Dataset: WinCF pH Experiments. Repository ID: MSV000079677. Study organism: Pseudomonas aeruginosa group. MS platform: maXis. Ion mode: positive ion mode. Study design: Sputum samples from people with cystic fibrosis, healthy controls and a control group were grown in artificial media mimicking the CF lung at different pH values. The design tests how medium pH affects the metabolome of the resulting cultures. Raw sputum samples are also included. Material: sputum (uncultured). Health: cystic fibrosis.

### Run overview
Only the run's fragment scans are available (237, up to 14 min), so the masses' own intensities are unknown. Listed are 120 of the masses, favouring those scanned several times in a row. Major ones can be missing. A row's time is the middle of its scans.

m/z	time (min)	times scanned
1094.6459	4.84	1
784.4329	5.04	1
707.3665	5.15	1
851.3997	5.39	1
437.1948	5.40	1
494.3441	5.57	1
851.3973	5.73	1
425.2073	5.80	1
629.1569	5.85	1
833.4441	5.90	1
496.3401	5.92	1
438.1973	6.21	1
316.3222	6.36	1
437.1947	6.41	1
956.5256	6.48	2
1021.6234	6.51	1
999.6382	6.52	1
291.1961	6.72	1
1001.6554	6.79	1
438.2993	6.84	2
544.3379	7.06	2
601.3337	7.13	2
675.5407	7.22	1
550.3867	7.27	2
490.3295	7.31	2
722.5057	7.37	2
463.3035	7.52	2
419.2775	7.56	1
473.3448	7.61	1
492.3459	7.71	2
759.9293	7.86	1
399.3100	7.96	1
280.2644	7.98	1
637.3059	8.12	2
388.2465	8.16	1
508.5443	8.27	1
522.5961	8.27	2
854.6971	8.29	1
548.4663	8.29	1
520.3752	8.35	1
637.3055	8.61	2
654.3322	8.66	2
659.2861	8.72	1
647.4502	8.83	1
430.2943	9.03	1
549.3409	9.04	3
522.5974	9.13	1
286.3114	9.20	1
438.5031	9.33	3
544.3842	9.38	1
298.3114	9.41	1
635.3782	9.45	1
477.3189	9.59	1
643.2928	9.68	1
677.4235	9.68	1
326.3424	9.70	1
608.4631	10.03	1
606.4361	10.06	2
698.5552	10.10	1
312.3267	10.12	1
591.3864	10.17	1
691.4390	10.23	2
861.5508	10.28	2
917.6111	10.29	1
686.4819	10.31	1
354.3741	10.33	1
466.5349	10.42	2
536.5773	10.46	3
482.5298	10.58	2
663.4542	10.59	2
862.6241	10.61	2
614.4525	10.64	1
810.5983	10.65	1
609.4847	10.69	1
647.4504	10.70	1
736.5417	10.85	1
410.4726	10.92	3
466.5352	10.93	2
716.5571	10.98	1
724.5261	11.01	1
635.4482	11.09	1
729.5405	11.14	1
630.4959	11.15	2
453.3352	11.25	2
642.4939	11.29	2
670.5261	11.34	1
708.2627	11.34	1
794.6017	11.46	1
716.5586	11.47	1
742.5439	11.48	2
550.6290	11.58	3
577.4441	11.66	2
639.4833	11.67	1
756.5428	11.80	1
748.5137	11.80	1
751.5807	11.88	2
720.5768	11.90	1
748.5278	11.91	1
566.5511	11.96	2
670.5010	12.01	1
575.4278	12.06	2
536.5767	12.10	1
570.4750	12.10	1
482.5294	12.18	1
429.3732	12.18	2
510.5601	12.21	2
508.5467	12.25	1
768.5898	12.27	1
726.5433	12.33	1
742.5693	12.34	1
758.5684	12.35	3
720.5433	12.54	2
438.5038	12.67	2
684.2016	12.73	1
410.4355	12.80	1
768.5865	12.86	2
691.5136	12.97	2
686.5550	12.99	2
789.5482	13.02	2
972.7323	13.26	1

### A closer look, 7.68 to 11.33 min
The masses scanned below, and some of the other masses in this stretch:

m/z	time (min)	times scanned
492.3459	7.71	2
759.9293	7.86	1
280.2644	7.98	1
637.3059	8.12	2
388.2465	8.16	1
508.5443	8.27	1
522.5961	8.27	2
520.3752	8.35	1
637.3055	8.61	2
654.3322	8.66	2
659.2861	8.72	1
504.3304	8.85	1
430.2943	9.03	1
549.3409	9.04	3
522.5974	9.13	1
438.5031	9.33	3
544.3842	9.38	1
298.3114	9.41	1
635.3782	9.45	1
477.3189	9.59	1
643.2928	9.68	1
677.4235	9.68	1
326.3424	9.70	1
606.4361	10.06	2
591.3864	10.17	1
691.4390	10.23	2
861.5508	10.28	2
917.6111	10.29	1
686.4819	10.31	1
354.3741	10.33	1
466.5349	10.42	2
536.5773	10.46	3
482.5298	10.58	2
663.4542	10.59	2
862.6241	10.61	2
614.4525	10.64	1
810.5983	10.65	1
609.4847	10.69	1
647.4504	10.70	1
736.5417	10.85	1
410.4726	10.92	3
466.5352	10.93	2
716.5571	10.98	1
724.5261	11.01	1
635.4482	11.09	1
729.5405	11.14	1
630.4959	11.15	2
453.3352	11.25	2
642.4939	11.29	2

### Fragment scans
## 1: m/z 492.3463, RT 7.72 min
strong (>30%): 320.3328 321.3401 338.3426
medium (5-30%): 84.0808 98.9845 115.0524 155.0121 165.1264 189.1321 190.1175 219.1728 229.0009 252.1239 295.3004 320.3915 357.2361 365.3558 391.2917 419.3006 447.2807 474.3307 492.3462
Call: Tentative composition C25H51NO6P+.

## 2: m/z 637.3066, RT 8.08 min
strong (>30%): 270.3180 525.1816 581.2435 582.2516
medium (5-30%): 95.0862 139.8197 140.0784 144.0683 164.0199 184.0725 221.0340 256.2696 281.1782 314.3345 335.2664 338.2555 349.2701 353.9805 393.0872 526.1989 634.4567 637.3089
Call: Losses from the precursor: C4H8 to 581.2435. Fragments with one fitting formula: 95.0862 C7H11+.

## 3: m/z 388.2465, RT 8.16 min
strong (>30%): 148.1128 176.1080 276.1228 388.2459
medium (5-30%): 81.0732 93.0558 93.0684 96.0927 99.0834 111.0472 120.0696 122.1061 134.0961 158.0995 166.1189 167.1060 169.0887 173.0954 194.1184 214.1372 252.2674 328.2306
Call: Fragments with one fitting formula: 148.1128 C10H14N+, 134.0961 C9H12N+.

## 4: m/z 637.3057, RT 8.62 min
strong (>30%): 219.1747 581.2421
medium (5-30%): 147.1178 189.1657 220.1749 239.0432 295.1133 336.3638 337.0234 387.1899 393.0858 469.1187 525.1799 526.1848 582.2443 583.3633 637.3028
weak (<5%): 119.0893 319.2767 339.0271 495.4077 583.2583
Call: Losses from the precursor: C4H8 to 581.2421. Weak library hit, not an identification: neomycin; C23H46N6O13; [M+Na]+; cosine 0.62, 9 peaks.

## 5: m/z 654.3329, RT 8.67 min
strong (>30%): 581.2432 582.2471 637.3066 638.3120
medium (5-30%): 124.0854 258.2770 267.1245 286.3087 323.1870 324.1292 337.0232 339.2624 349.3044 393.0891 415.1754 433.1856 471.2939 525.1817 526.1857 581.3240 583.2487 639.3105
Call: Tentative composition C33H54NO8P2+. This spectrum alone may not be enough to confirm it. Estimated probability 0.63.
Ranked candidates for C33H50O8P2 [M+NH4]+:
- 0.30 CC(C)(C)c1ccc(OP2(=O)OCC3(CO2)COP(=O)(Oc2ccc(C(C)(C)C)cc2C(C)(C)C)OC3)c(C(C)(C)C)c1
- 0.70 none of these
Peak formulas, by exact mass:
- m/z 638.3120 C33H52O8P2+•
- m/z 637.3066 C33H51O8P2+ (NH3 lost)
- m/z 581.2432 C29H43O8P2+ (C4H11N lost)
- m/z 526.1857 C25H36O8P2+•
- m/z 525.1817 C25H35O8P2+
- m/z 393.0891 C18H21NO5P2+•
- m/z 337.0232 C11H15O8P2+
- m/z 286.3087 C18H40NO+
- m/z 267.1245 C17H17NO2+•

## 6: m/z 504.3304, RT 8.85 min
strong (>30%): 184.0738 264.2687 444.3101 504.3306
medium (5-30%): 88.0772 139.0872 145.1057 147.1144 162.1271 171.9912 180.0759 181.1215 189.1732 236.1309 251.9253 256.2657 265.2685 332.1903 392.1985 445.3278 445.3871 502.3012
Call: Losses from the precursor: C2H4O2 to 444.3101. Fragments with one fitting formula: 162.1271 C11H16N+, 139.0872 C7H11N2O+.

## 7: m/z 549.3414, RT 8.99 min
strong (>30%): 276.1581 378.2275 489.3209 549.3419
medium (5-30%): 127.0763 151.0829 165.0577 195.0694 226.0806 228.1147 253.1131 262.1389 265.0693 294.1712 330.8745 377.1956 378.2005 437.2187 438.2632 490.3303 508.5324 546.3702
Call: Losses from the precursor: C2H4O2 to 489.3209. Fragments with one fitting formula: 127.0763 C7H11O2+.

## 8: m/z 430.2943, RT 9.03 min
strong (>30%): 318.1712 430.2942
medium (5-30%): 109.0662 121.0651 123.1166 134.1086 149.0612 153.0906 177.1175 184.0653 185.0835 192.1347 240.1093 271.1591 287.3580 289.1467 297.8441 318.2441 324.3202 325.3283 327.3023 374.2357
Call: Fragments with one fitting formula: 123.1166 C9H15+, 121.0651 C8H9O+.

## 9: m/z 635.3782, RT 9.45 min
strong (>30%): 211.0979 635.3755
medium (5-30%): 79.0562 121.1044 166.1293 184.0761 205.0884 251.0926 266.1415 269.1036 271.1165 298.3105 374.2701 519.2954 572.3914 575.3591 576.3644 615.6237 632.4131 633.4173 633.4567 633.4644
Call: Tentative composition C33H56NaO10+. This scan alone may not settle the call.

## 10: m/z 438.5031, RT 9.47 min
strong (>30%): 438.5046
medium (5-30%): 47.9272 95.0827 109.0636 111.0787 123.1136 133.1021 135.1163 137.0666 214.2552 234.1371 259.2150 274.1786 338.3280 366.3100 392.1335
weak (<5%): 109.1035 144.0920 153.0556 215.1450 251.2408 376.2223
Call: Tentative composition C30H64N+. This scan alone may not settle the call.

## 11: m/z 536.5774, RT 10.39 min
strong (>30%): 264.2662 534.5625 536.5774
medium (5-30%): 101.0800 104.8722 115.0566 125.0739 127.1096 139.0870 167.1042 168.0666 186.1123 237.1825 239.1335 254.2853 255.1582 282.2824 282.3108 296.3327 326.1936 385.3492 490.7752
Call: Tentative composition C36H74NO+. Some main peaks are unassigned, so the spectrum may be mixed.

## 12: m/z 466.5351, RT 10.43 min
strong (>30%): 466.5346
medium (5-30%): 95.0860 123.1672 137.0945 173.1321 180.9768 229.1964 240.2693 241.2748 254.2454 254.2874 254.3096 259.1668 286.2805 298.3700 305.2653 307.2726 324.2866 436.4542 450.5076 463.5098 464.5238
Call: Tentative composition C32H68N+. This scan alone may not settle the call.

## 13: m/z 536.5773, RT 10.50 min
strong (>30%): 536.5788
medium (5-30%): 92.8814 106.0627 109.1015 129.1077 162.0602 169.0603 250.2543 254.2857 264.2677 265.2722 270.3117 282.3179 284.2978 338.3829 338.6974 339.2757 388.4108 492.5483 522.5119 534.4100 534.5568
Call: Tentative composition C36H74NO+.

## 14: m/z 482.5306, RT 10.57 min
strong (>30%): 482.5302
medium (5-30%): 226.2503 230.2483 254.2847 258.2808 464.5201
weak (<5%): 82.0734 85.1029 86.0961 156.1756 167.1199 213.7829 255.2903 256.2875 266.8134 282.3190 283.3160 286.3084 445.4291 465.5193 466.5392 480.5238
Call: Tentative composition C32H68NO+. This scan alone may not settle the call.

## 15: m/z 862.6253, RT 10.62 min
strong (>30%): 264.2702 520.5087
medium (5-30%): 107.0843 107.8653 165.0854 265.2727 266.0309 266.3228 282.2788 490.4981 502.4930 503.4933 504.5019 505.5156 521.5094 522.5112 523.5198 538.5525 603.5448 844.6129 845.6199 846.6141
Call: Probably Hex2Cer 34:1;O2, C46H87NO13, as [M+H]+. This scan alone may not settle the call. Estimated probability 0.79.
Peak formulas, by exact mass:
- m/z 845.6199 C46H87NO12+•
- m/z 844.6129 C46H86NO12+ (H2O lost)
- m/z 538.5525 C35H72NO2+
- m/z 520.5087 C34H66NO2+
- m/z 490.4981 C33H64NO+
- m/z 282.2788 C18H36NO+
- m/z 266.0309 C11H8NO7+

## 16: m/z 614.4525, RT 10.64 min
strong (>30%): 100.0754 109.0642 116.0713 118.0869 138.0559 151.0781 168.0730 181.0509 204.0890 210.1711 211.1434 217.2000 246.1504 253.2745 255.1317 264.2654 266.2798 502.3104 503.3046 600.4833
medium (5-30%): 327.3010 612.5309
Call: Fragments with one fitting formula: 118.0869 C5H12NO2+, 116.0713 C5H10NO2+.

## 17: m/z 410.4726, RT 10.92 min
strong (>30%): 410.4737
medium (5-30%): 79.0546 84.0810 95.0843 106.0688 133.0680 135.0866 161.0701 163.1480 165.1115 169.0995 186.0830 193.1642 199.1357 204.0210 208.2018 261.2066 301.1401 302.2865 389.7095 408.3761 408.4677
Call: Tentative composition C28H60N+.

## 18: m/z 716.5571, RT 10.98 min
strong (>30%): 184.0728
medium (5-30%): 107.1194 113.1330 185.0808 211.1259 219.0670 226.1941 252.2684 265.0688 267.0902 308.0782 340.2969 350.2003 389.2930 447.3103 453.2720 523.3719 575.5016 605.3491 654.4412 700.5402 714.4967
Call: ether phosphatidylcholine; PC O-32:2; C40H78NO7P; [M+H]+. Sum composition; the individual chains are not resolved.
Peak formulas, by exact mass:
- m/z 575.5016 C37H67O4+
- m/z 523.3719 C27H56O7P+
- m/z 252.2684 C17H34N+
- m/z 185.0808 C9H13O4+
- m/z 113.1330 C8H17+

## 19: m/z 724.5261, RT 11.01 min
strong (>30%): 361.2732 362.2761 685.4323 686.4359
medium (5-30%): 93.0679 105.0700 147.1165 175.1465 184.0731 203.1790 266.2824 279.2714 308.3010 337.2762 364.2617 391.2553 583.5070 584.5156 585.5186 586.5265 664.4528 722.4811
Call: Composition C41H75NO7P+; not identified further. Estimated probability 0.96.
Peak formulas, by exact mass:
- m/z 584.5156 C35H71NO3P+
- m/z 583.5070 C39H67O3+
- m/z 361.2732 C23H37O3+
- m/z 337.2762 C24H35N+•
- m/z 266.2824 C18H36N+
- m/z 203.1790 C15H23+
- m/z 147.1165 C11H15+
- m/z 105.0700 C8H9+

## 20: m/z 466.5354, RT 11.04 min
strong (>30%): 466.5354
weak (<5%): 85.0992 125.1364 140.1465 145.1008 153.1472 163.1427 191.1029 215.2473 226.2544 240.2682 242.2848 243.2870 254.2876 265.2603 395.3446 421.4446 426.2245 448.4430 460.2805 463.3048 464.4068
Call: Tentative composition C32H68N+.

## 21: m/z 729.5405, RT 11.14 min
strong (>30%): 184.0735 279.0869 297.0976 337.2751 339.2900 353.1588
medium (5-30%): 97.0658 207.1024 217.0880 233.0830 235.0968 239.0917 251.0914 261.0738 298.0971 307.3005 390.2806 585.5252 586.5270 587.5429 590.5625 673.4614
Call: Formula candidates: C41H78O8P+, score 0.33.

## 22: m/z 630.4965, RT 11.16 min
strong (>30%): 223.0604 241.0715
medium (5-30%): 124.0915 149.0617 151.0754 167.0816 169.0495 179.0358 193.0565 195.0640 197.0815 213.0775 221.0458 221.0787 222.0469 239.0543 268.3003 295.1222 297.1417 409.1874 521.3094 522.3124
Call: Tentative composition C35H68NO8+. This scan alone may not settle the call.

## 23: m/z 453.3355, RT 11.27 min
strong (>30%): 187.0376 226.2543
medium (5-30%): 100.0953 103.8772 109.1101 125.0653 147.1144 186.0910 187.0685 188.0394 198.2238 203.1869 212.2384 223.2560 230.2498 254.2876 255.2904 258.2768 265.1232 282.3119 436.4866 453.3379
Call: Tentative composition C30H45O3+. This scan alone may not settle the call. Some main peaks are unassigned, so the spectrum may be mixed.

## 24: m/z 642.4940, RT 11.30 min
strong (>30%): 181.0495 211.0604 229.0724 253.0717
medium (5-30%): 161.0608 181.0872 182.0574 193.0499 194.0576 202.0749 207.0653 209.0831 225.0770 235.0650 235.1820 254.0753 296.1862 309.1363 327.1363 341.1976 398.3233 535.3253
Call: Tentative composition C36H68NO8+. This scan alone may not settle the call. Estimated probability 0.72.
Peak formulas, by exact mass:
- m/z 296.1862 C16H26NO4+
- m/z 253.0717 C12H13O6+
- m/z 229.0724 C13H11NO3+•
- m/z 225.0770 C11H13O5+
- m/z 211.0604 C10H11O5+
- m/z 209.0831 C14H11NO+•
- m/z 207.0653 C11H11O4+
- m/z 193.0499 C10H9O4+
- m/z 182.0574 C9H10O4+•
- m/z 181.0872 C13H11N+•
- m/z 181.0495 C9H9O4+

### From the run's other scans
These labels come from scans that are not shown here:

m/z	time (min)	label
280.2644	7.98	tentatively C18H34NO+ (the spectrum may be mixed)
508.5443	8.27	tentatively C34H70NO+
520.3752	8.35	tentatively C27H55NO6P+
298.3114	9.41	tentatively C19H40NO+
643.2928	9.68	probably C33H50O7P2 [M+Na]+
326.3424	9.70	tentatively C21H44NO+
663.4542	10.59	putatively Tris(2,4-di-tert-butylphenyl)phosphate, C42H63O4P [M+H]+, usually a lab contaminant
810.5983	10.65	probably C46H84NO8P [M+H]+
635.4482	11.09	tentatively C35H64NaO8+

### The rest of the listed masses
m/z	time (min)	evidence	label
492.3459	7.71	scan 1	tentatively C25H51NO6P+
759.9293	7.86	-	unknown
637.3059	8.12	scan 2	unknown
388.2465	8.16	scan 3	unknown
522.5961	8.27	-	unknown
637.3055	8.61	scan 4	unknown
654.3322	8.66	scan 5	tentatively C33H54NO8P2+
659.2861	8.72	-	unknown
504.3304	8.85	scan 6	unknown
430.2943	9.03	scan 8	unknown
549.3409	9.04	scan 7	unknown
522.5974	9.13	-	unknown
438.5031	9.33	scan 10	tentatively C30H64N+
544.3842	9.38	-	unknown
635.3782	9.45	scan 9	tentatively C33H56NaO10+
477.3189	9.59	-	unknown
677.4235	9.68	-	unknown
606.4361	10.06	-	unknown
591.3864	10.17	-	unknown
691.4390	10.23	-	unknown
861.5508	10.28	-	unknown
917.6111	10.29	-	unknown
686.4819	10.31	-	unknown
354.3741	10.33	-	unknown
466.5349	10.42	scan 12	tentatively C32H68N+
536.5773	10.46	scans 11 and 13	tentatively C36H74NO+ (the spectrum may be mixed)
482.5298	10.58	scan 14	tentatively C32H68NO+
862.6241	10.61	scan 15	likely Hex2Cer 34:1;O2, C46H87NO13 [M+H]+
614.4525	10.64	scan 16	unknown
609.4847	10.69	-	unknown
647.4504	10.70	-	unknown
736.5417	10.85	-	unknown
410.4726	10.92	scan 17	tentatively C28H60N+
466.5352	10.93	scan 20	tentatively C32H68N+
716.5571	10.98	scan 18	PC O-32:2, C40H78NO7P [M+H]+
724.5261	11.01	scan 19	C41H75NO7P+
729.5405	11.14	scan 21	unknown
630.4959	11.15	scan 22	tentatively C35H68NO8+
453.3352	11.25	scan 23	tentatively C30H45O3+ (the spectrum may be mixed)
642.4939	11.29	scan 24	tentatively C36H68NO8+